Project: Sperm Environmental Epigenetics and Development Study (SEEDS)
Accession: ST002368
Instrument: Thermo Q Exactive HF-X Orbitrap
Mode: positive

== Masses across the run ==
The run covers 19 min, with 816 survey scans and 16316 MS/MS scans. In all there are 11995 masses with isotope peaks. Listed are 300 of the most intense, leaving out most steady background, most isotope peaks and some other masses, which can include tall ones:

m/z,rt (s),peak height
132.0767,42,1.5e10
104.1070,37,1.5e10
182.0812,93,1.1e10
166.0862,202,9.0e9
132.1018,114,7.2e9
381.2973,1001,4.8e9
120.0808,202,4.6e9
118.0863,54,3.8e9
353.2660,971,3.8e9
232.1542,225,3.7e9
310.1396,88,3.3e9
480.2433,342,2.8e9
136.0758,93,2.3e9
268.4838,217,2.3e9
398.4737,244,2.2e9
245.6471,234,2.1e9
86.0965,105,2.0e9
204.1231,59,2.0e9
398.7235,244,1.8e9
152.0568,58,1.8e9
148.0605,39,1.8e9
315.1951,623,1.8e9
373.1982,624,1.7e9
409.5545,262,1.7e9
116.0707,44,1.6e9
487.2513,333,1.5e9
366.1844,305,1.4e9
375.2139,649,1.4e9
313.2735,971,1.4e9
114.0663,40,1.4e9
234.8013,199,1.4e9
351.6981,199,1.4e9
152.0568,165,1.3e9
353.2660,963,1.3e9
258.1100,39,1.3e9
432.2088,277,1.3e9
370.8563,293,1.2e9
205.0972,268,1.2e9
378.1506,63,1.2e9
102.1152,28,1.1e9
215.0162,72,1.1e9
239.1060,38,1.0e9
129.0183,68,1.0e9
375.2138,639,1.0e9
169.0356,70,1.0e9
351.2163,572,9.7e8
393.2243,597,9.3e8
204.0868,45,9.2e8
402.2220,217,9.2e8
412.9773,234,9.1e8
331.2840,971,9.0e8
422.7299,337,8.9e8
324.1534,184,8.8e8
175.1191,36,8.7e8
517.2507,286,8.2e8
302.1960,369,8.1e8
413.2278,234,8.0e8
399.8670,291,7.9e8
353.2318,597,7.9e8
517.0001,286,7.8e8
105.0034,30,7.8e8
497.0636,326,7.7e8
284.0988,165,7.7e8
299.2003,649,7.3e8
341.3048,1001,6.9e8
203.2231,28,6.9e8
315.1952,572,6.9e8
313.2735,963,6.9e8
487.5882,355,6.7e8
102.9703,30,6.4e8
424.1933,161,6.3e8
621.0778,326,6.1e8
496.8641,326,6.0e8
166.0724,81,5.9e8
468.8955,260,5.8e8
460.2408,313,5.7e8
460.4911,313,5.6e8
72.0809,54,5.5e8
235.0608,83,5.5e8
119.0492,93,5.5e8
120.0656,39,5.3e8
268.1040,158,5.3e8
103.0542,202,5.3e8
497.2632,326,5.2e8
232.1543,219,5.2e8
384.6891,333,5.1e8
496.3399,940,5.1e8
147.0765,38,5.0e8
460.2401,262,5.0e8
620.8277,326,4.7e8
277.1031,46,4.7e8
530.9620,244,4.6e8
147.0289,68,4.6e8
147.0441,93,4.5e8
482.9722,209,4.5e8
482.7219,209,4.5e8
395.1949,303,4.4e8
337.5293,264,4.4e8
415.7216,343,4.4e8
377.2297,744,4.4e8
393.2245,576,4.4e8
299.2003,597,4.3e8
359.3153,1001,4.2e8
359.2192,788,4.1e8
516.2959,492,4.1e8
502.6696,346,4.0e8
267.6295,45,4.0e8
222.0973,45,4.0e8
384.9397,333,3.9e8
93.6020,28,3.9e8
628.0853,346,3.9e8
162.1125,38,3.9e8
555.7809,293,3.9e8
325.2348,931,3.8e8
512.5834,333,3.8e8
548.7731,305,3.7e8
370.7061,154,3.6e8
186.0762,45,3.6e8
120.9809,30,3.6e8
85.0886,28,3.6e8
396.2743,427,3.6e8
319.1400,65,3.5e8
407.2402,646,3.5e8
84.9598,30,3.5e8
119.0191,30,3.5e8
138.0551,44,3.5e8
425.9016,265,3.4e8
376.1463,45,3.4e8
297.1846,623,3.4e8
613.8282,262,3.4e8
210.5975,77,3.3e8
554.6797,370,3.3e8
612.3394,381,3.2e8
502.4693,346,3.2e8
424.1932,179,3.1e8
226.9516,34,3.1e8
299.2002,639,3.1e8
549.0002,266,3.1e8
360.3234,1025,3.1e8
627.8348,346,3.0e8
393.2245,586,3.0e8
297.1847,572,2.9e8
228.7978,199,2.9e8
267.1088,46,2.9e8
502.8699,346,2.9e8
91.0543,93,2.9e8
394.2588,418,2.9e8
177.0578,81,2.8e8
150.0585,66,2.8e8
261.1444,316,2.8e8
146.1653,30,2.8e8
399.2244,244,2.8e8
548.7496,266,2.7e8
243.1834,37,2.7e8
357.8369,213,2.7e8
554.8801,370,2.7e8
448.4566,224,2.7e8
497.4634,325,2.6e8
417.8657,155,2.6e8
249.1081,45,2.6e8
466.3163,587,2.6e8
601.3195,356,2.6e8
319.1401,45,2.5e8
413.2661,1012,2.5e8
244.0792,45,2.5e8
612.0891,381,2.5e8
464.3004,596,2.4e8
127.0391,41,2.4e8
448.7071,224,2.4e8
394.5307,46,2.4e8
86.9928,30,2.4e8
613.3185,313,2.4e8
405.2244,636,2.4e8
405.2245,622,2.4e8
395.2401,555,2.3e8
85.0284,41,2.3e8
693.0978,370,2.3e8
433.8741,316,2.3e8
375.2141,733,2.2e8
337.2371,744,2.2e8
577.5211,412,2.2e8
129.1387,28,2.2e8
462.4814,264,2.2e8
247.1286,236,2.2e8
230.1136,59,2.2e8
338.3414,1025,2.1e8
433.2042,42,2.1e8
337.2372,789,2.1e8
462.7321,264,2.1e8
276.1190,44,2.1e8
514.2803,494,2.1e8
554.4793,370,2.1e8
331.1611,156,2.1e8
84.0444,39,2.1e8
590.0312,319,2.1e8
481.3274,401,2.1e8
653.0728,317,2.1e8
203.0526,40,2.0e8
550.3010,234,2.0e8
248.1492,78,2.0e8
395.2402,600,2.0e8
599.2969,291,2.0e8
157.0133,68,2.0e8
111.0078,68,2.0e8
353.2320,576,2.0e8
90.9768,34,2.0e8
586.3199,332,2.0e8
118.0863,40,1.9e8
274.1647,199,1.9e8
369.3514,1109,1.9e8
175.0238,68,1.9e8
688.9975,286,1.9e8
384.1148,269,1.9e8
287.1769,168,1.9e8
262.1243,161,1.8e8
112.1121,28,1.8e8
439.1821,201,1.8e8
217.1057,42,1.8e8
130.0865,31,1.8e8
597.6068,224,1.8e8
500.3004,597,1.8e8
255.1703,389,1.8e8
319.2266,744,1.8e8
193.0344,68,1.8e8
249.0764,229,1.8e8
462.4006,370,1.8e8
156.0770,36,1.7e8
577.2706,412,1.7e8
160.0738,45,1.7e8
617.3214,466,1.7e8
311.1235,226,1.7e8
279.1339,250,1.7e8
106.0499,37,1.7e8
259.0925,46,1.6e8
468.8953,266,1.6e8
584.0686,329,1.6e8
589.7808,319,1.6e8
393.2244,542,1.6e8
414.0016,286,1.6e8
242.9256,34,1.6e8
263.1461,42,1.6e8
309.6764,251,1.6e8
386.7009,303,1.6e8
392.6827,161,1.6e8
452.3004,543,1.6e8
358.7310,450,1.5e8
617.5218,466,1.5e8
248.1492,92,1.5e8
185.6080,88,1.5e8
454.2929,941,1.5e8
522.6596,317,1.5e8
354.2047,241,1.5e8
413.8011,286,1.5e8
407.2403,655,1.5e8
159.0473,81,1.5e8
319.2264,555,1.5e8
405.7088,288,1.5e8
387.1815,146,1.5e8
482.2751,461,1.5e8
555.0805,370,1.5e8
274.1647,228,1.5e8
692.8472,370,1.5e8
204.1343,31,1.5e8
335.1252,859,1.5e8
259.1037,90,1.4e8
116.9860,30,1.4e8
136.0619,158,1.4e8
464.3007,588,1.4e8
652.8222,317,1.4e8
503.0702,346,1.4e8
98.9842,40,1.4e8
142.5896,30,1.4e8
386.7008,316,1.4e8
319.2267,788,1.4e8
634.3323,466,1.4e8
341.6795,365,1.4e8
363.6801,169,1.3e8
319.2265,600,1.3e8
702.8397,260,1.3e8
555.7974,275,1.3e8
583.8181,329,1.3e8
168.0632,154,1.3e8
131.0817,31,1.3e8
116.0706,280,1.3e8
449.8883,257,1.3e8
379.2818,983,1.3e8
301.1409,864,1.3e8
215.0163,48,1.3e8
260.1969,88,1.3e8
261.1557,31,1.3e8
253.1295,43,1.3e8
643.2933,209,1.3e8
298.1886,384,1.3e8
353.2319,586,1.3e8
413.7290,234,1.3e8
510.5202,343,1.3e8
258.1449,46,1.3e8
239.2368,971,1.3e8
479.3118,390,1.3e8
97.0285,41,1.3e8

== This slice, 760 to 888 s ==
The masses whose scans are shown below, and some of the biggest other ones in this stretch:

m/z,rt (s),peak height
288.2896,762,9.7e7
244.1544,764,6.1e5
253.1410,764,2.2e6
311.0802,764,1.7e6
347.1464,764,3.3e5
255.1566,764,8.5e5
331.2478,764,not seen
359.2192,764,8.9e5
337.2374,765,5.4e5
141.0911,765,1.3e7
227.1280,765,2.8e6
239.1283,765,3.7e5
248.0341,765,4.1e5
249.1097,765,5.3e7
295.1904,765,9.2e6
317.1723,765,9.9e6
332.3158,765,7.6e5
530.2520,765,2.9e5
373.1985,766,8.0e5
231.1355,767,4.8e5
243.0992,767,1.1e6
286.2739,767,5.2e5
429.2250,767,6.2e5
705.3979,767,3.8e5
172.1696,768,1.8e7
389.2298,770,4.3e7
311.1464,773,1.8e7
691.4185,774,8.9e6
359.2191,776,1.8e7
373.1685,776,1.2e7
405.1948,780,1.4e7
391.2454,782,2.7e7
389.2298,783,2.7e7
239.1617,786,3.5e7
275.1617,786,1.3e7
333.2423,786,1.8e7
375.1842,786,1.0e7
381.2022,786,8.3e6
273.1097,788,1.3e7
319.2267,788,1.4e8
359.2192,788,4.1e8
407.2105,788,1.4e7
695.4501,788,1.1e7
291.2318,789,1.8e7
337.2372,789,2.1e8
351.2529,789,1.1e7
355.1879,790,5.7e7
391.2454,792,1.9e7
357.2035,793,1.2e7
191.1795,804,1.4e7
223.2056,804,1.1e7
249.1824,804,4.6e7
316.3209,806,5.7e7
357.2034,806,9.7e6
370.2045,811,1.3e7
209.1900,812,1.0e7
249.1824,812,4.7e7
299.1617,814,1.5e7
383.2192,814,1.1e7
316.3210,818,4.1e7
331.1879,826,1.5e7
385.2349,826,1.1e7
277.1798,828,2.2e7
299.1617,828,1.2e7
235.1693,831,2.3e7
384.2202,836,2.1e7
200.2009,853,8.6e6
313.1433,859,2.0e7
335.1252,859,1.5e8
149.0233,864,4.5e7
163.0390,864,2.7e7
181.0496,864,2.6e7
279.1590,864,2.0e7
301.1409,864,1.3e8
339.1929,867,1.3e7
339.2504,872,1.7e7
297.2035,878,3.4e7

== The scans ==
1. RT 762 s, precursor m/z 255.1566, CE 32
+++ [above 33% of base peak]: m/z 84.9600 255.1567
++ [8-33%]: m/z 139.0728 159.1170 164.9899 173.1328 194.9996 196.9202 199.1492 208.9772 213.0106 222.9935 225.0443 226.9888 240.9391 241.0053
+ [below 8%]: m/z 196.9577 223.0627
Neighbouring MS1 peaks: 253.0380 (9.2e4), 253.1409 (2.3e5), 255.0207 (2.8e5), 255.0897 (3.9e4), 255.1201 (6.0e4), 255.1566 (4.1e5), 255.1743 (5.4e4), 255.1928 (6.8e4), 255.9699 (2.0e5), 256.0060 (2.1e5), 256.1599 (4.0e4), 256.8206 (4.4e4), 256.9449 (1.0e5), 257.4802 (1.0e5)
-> No formula scored well. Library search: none. The spectrum may be mixed.

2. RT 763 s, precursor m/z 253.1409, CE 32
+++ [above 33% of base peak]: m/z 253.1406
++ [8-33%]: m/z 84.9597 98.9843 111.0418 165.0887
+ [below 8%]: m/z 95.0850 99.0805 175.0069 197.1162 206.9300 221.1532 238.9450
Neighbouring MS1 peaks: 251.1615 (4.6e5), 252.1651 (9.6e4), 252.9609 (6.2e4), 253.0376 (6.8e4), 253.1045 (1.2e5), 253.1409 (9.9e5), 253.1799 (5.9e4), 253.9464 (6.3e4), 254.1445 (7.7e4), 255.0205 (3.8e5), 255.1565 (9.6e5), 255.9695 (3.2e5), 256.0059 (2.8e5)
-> Fragments with one fitting formula: 99.0805 C6H11O+, 95.0850 C7H11+. No formula scored well. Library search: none.

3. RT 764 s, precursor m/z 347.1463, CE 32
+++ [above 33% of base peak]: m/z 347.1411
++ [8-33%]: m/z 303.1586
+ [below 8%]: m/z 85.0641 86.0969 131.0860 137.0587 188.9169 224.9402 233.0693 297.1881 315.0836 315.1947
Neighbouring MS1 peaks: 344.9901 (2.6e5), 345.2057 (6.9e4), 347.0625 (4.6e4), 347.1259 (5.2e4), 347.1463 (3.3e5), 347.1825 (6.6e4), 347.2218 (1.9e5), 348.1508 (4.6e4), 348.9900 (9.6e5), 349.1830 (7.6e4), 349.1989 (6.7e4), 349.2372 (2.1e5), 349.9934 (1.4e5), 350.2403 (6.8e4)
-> Fragments with one fitting formula: 131.0860 C10H11+, 86.0969 C5H12N+. Possible markers: 86.0969 (leucine or isoleucine immonium). No formula scored well. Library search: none. The spectrum may be mixed.

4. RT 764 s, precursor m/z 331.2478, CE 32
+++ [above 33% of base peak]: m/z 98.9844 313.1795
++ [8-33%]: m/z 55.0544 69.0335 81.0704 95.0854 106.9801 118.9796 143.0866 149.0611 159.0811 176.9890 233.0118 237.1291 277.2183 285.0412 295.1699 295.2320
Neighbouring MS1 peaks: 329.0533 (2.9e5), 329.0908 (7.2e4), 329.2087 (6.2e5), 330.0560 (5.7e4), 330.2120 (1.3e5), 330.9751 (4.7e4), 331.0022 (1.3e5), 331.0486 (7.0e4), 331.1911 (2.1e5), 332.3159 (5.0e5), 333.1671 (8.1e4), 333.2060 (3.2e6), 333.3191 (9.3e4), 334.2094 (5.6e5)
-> Composition C18H35O5+; not identified further. A better scan would help confirm this. Much of the strong signal is not assigned to this ion.

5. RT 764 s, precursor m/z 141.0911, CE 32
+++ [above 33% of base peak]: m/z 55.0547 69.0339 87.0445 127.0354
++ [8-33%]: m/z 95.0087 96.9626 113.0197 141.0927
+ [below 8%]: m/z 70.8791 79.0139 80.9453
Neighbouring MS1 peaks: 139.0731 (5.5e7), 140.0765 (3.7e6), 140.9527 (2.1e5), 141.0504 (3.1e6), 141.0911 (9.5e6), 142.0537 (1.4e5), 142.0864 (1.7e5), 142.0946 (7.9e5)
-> Composition C8H13O2+; not identified further. (p = 1.00).
Peak formulas, by exact mass: 55.0547 = C4H7+ loss of C4H6O2; 69.0339 = C4H5O+ loss of C4H8O; 87.0445 = C4H7O2+ loss of C4H6; 141.0927 = precursor

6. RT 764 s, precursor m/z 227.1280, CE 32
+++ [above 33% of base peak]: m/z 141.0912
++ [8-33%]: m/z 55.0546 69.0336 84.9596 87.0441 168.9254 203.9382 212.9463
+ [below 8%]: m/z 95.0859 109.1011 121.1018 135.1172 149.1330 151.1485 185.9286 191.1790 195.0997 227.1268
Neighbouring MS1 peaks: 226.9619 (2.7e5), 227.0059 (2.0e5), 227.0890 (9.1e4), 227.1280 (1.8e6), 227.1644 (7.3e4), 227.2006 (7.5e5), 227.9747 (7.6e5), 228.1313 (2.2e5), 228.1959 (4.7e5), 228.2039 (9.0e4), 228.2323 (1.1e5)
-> Ion C12H19O4+, likely [M+H]+ of C12H18O4; structure open. (p = 0.92).
Ranked candidates for C12H18O4 [M+H]+: 1,3-Butyleneglycol dimethacrylate, C=C(C)C(=O)OCCC(C)OC(=O)C(=C)C: 0.34; Butane-1,4-diyl bis(2-methylprop-2-enoate), C=C(C)C(=O)OCCCCOC(=O)C(=C)C: 0.27; 4-but-3-enoyloxybutyl but-3-enoate, C=CCC(=O)OCCCCOC(=O)CC=C: 0.06; [3-[(E)-but-2-enoyl]oxy-2-methylpropyl] (E)-but-2-enoate, CC=CC(=O)OCC(C)COC(=O)C=CC: 0.05; not listed: 0.28
Peak formulas, by exact mass: 55.0546 = C4H7+; 69.0336 = C4H5O+; 87.0441 = C4H7O2+; 95.0859 = C7H11+; 109.1011 = C8H13+; 121.1018 = C9H13+; 135.1172 = C10H15+ loss of C2H4O4; 141.0912 = C8H13O2+ loss of C4H6O2; 149.1330 = C11H17+ loss of CH2O4; 227.1268 = precursor

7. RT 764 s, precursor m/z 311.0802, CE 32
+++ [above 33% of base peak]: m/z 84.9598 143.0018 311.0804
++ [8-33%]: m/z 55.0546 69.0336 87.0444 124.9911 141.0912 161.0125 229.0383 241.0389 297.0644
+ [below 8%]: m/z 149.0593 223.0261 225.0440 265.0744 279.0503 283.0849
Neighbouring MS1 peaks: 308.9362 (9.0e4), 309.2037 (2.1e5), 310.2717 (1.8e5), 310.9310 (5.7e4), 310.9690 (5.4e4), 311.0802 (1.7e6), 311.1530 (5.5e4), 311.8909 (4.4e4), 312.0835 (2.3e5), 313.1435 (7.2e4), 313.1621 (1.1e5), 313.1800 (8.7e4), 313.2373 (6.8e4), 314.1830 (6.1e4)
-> Losses from the precursor: CH2O2 to 265.0744. Fragments with one fitting formula: 141.0912 C8H13O2+, 87.0444 C4H7O2+, 69.0336 C4H5O+, 55.0546 C4H7+. No formula scored well. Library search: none.

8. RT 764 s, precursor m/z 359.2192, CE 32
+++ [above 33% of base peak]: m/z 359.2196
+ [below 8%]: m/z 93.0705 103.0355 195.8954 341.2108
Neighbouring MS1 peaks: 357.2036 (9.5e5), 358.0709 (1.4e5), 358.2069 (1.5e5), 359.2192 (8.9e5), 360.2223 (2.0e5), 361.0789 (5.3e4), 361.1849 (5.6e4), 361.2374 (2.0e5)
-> Tentative composition C20H32NaO4+. A better scan would help confirm this.

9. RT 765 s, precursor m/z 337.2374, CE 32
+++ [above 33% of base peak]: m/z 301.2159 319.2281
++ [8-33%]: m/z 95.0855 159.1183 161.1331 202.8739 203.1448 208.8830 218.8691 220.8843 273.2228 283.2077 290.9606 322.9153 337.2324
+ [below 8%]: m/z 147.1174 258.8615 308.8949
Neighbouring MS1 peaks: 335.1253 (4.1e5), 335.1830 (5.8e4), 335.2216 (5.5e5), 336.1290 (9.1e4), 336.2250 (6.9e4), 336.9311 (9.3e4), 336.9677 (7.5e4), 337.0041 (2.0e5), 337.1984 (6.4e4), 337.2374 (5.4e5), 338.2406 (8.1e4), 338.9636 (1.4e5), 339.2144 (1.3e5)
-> Ion C20H33O4+, likely [M+H]+ of C20H32O4; structure open. (p = 0.84).
Ranked candidates for C20H32O4 [M+H]+: Prostaglandin A1, CCCCCC(O)C=CC1C=CC(=O)C1CCCCCCC(=O)O: 0.15; Bicyclo Prostaglandin E1, CCCCC1C(=O)CCC2C(CCCCCCC(=O)O)C(=O)CC12: 0.15; not listed: 0.70
Peak formulas, by exact mass: 95.0855 = C7H11+; 147.1174 = C11H15+; 161.1331 = C12H17+; 301.2159 = C20H29O2+ loss of 2 H2O; 319.2281 = C20H31O3+ loss of H2O

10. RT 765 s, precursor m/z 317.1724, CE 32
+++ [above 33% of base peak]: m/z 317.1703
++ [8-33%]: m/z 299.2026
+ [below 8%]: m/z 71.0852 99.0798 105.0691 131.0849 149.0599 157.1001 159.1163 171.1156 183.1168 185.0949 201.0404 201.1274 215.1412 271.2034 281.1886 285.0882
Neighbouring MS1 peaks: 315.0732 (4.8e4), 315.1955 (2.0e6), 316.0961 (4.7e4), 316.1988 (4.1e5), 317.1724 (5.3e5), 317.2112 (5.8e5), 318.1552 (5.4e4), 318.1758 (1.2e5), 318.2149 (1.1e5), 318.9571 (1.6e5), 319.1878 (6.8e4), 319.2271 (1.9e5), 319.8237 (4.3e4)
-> Fragments with one fitting formula: 71.0852 C5H11+. No formula scored well. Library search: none. The spectrum may be mixed.

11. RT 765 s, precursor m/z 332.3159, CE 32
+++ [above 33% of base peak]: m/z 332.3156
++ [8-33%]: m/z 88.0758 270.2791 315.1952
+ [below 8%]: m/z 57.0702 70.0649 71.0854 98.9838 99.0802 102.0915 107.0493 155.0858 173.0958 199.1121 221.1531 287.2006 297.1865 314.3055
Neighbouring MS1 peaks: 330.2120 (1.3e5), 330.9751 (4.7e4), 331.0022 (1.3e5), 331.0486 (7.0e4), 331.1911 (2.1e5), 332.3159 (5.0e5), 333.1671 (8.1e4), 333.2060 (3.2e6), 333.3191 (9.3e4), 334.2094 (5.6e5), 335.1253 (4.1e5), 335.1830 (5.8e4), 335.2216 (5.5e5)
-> Composition C19H42NO3+; not identified further. (p = 0.97).
Peak formulas, by exact mass: 57.0702 = C4H9+; 71.0854 = C5H11+; 99.0802 = C6H11O+; 270.2791 = C17H36NO+ loss of C2H6O2; 314.3055 = C19H40NO2+ loss of H2O; 332.3156 = precursor

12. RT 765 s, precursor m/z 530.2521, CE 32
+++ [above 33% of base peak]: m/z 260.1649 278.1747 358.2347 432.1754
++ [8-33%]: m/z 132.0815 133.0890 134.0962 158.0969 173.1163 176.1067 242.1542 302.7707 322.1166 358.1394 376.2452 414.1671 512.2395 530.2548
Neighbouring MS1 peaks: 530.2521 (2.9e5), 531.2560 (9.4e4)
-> Fragments with one fitting formula: 158.0969 C11H12N+, 134.0962 C9H12N+, 132.0815 C9H10N+. No formula scored well. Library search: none.

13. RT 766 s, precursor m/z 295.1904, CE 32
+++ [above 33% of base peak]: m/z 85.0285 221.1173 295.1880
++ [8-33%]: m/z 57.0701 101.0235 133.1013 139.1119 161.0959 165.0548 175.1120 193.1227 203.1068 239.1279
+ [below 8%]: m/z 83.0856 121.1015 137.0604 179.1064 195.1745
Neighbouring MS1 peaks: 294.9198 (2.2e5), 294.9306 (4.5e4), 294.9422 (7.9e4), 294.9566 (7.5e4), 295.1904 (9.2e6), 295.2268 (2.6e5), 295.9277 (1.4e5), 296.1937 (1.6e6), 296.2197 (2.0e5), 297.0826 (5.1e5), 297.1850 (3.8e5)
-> Ion C17H27O4+, likely [M+H]+ of C17H26O4; structure open. (p = 0.88).
Peak formulas, by exact mass: 57.0701 = C4H9+; 83.0856 = C6H11+; 85.0285 = C4H5O2+; 101.0235 = C4H5O3+; 121.1015 = C9H13+; 133.1013 = C10H13+; 137.0604 = C8H9O2+; 139.1119 = C9H15O+; 161.0959 = C11H13O+; 165.0548 = C9H9O3+; 175.1120 = C12H15O+; 179.1064 = C11H15O2+; 193.1227 = C12H17O2+; 195.1745 = C13H23O+; 221.1173 = C13H17O3+ loss of C4H10O; 239.1279 = C13H19O4+ loss of C4H8; 295.1880 = precursor

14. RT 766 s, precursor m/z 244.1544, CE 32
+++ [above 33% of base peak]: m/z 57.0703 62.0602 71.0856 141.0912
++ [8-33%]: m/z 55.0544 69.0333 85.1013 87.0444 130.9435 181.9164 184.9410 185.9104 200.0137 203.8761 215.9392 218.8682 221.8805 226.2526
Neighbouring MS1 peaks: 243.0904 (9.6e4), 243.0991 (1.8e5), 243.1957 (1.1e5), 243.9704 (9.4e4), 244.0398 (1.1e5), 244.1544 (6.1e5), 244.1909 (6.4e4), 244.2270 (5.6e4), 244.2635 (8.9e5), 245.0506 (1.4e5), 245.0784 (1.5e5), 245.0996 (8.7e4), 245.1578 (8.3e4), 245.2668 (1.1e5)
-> Appears at about the same time as scan 6, and the two masses fit one molecule, C12H18O4, as [M+H]+ there and [M+NH4]+ here. So this ion is probably C12H22NO4+.
Peak formulas, by exact mass: 55.0544 = C4H7+; 57.0703 = C4H9+; 69.0333 = C4H5O+; 71.0856 = C5H11+; 85.1013 = C6H13+; 87.0444 = C4H7O2+; 141.0912 = C8H13O2+

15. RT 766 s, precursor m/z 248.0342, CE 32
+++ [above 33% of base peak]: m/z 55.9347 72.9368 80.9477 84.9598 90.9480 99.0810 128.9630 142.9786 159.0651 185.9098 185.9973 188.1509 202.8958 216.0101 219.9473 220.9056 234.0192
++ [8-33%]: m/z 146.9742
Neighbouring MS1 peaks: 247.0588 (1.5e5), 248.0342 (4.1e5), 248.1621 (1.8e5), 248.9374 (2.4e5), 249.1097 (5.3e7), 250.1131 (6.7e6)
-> Likely inorganic or metal-containing ion. (p = 0.80)

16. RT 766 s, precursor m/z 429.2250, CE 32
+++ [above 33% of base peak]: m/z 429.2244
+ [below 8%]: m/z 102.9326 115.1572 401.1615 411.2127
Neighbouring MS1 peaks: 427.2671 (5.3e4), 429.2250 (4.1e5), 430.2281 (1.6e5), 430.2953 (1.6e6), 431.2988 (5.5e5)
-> Tentative composition C23H34NaO6+.

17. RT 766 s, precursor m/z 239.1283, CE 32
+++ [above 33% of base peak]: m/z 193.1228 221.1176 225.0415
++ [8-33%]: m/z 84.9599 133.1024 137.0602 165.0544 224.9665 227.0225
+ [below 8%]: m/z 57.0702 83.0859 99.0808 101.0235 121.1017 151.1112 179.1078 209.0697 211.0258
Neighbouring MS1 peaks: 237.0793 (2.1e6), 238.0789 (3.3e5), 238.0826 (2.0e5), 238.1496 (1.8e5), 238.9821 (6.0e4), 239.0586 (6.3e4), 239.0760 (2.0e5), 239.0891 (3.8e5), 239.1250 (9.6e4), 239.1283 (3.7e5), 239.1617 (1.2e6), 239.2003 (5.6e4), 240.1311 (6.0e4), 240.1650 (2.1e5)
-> Appears at about the same time as scan 13, whose fragments include this mass, so it may be a piece formed before the scan. From this scan alone: Ion C13H19O4+, likely [M+H]+ of C13H18O4; structure open. (p = 0.90).
Peak formulas, by exact mass: 57.0702 = C4H9+; 83.0859 = C6H11+; 99.0808 = C6H11O+; 101.0235 = C4H5O3+; 121.1017 = C9H13+; 137.0602 = C8H9O2+; 165.0544 = C9H9O3+ loss of C4H10O; 193.1228 = C12H17O2+ loss of CH2O2; 221.1176 = C13H17O3+ loss of H2O

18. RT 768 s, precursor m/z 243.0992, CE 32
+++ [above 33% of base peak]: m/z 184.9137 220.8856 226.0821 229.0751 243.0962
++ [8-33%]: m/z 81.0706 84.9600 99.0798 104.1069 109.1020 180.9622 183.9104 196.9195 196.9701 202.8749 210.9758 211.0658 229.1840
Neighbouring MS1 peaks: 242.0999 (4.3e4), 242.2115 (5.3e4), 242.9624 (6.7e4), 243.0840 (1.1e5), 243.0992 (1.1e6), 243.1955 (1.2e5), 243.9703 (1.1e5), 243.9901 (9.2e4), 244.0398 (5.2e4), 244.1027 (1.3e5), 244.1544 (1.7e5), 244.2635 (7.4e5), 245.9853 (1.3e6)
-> Fragments with one fitting formula: 104.1069 C5H14NO+. Possible markers: 104.1069 (choline). No formula scored well. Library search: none.

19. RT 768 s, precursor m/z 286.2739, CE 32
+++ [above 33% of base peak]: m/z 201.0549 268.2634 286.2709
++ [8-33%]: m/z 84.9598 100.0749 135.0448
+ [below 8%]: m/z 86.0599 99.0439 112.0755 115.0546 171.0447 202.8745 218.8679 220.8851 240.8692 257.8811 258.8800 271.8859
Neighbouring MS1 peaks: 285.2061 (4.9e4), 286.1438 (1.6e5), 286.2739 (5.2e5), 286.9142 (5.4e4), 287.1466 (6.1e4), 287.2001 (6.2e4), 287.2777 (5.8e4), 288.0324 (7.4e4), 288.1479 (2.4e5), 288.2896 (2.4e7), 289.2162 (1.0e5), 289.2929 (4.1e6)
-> Losses from the precursor: H2O to 268.2634. Fragments with one fitting formula: 86.0599 C4H8NO+. No formula scored well. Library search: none.

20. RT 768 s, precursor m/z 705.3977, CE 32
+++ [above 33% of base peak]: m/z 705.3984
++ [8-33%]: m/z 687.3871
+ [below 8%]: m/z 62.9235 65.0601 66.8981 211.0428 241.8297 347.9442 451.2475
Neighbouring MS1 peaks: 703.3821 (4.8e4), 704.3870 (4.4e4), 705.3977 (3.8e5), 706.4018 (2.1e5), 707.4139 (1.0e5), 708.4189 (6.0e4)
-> Losses from the precursor: H2O to 687.3871. No formula scored well. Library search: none.

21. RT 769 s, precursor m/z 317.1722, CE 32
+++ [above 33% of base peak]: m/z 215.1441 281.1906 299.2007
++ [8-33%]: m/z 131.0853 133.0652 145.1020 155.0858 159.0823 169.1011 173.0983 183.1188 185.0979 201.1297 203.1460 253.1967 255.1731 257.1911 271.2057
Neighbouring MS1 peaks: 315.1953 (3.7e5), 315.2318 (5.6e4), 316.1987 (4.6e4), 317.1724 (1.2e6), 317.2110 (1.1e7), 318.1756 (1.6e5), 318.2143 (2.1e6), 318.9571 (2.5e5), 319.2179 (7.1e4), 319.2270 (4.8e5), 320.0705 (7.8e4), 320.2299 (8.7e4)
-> Comes out with scan 13, and the two masses fit one molecule, C17H26O4, as [M+H]+ there and [M+Na]+ here. That would make the ion C17H26NaO4+.

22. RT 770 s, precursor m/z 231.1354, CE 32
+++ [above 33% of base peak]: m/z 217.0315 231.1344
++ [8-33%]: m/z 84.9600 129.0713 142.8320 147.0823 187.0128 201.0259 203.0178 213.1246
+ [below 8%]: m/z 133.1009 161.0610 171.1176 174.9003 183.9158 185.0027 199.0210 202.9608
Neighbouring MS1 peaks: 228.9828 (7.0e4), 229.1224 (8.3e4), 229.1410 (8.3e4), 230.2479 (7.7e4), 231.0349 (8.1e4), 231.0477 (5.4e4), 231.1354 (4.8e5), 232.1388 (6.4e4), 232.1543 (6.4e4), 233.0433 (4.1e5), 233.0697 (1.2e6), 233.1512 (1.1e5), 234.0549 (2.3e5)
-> Tentative composition C13H20NaO2+. This ion alone may not settle the call.

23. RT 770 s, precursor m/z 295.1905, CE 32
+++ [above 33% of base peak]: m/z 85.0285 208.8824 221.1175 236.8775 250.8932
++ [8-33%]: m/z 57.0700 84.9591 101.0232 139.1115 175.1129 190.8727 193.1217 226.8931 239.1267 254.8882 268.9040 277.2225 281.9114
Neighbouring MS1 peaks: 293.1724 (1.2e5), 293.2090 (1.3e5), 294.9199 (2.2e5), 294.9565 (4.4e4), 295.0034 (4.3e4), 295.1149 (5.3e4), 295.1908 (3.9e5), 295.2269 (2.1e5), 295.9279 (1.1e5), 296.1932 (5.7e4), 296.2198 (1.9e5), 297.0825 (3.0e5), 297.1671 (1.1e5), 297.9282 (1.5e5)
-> Ion C17H27O4+, likely [M+H]+ of C17H26O4; structure open. The spectrum may be mixed.

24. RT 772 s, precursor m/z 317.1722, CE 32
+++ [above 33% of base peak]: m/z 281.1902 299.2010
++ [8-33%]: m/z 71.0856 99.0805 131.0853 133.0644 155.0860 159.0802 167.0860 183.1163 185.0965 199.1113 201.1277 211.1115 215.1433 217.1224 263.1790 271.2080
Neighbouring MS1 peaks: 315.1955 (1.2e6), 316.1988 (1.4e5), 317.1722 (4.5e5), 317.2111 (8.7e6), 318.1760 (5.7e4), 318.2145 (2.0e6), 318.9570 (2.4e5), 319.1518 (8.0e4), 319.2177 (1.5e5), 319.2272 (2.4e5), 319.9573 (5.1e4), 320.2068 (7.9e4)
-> Comes out with scan 13, and the two masses fit one molecule, C17H26O4, as [M+H]+ there and [M+Na]+ here. So this ion is probably C17H26NaO4+.

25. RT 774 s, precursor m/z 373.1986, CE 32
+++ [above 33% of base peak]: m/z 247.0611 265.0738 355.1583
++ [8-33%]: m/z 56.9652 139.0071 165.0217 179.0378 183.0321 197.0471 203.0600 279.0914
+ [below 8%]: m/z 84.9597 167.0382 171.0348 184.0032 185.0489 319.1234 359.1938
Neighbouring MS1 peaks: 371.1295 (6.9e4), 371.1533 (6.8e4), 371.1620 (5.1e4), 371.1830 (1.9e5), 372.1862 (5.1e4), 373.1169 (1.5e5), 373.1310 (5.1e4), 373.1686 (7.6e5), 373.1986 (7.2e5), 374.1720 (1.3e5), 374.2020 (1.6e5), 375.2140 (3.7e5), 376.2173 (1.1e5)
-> Composition C20H30NaO5+; not identified further. A better scan would help confirm this. The spectrum may be mixed.

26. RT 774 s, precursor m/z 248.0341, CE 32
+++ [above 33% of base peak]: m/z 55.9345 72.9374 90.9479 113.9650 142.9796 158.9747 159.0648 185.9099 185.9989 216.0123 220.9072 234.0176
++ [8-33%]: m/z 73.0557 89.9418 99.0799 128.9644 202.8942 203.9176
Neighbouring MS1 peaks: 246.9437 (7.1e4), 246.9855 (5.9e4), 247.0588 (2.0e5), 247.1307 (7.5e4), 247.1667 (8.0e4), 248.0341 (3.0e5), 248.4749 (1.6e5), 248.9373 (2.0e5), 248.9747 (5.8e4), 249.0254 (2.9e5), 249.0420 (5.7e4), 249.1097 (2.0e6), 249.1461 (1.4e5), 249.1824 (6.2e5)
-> Likely inorganic or metal-containing ion. (p = 0.80)

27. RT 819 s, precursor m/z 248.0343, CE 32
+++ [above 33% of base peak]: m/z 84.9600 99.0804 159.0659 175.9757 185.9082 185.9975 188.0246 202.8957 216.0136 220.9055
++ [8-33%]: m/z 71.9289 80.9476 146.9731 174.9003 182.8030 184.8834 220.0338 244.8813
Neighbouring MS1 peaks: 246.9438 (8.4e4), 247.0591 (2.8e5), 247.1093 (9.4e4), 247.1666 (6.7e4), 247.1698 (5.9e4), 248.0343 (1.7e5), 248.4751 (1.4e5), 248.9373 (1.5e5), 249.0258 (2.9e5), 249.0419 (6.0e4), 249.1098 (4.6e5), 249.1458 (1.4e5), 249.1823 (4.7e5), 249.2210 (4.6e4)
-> Likely inorganic or metal-containing ion. (p = 0.80) The spectrum may be mixed.

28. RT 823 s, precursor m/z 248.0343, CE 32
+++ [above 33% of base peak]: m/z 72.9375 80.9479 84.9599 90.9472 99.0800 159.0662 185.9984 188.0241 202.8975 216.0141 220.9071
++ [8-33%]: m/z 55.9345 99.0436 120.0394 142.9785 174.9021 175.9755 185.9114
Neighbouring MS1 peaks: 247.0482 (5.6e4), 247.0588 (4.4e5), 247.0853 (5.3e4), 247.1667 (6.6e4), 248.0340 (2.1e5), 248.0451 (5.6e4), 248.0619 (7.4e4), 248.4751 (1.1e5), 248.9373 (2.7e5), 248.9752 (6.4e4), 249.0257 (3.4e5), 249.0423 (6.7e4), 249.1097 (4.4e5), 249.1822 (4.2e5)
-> Likely inorganic or metal-containing ion. (p = 0.80) The spectrum may be mixed.

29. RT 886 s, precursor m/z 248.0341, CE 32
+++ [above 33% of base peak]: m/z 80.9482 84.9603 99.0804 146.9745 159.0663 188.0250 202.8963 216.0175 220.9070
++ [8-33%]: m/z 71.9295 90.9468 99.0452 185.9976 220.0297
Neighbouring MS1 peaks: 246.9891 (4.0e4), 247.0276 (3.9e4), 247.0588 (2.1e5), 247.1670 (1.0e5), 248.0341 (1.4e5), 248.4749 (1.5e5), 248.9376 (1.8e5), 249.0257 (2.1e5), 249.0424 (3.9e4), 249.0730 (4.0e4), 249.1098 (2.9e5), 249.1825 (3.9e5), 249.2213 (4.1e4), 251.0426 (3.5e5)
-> Likely inorganic or metal-containing ion. (p = 0.80) The spectrum may be mixed.

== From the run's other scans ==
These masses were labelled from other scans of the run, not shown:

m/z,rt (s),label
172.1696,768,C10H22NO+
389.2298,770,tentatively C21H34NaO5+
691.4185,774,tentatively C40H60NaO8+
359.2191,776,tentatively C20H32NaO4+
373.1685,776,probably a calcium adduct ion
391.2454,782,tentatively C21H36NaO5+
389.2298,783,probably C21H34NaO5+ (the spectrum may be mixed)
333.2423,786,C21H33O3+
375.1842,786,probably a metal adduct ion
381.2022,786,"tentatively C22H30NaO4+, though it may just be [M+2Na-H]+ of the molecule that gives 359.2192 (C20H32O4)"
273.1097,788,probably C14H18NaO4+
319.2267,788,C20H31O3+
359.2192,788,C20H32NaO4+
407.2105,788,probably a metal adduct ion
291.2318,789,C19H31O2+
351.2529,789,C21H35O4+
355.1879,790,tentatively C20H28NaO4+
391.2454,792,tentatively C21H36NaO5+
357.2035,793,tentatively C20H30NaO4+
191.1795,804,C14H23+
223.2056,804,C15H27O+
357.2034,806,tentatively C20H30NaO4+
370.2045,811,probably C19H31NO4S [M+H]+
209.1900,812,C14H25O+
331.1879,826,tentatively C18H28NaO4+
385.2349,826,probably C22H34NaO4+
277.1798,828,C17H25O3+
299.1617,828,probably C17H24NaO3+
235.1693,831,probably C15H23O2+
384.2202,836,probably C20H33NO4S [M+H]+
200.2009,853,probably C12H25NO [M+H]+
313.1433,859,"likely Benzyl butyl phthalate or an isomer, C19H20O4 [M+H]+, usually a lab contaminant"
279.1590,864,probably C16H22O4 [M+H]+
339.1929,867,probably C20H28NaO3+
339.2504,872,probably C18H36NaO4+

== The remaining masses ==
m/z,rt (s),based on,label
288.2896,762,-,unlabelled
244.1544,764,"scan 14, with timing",probably [M+NH4]+ of the molecule that gives 227.1280 (C12H18O4)
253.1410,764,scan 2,unlabelled
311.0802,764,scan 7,unlabelled
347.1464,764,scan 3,unlabelled
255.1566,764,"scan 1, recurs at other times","unlabelled (perhaps background, or a peak's tail)"
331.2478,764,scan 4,"probably C18H35O5+ (the spectrum may be mixed) (not in the survey scan, so doubtful)"
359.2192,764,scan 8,tentatively C20H32NaO4+
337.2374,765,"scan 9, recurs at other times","probably C20H32O4 [M+H]+ (perhaps background, or a peak's tail)"
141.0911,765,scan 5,C8H13O2+
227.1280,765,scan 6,probably C12H18O4 [M+H]+
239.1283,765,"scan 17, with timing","C13H19O4+, probably an in-source fragment of the molecule that gives 295.1904 (C17H26O4)"
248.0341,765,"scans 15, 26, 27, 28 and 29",probably an inorganic or metal-containing ion
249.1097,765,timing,probably [M+Na]+ of the molecule that gives 227.1280 (C12H18O4)
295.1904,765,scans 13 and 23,probably C17H26O4 [M+H]+
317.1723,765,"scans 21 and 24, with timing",probably [M+Na]+ of the molecule that gives 295.1904 (C17H26O4)
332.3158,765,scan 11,C19H42NO3+
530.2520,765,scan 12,unlabelled
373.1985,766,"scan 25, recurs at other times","probably C20H30NaO5+ (the spectrum may be mixed) (perhaps background, or a peak's tail)"
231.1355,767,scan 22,tentatively C13H20NaO2+
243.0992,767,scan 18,unlabelled
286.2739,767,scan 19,unlabelled
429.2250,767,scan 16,tentatively C23H34NaO6+
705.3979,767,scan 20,unlabelled
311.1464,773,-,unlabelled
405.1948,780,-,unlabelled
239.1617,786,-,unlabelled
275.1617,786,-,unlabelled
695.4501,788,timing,probably [2M+Na]+ of the molecule that gives 359.2192 (C20H32O4)
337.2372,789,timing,probably [M+H]+ of the molecule that gives 359.2192 (C20H32O4)
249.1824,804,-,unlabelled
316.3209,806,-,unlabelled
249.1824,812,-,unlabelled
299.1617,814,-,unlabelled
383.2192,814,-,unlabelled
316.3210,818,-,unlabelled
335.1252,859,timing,"probably [M+Na]+ of the molecule that gives 313.1433 (likely Benzyl butyl phthalate or an isomer), usually a lab contaminant"
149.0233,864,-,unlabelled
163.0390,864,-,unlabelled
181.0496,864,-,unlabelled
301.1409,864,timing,probably [M+Na]+ of the molecule that gives 279.1590 (C16H22O4)
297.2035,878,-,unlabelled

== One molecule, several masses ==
- At 765 s, 3 masses probably come from one molecule, C17H26O4: 295.1904 [M+H]+, 317.1723 [M+Na]+ and 239.1283 fragment.
- At 765 s, 3 masses probably come from one molecule, C12H18O4: 227.1280 [M+H]+, 249.1097 [M+Na]+ and 244.1544 [M+NH4]+.
- At 788 s, 3 masses probably come from one molecule, C20H32O4: 359.2192 [M+Na]+, 337.2372 [M+H]+ and 695.4501 [2M+Na]+.
- At 859 s, 2 masses probably come from one molecule, likely Benzyl butyl phthalate or an isomer (C19H20O4), usually a lab contaminant: 313.1433 [M+H]+ and 335.1252 [M+Na]+.
- At 864 s, 2 masses probably come from one molecule, C16H22O4: 279.1590 [M+H]+ and 301.1409 [M+Na]+.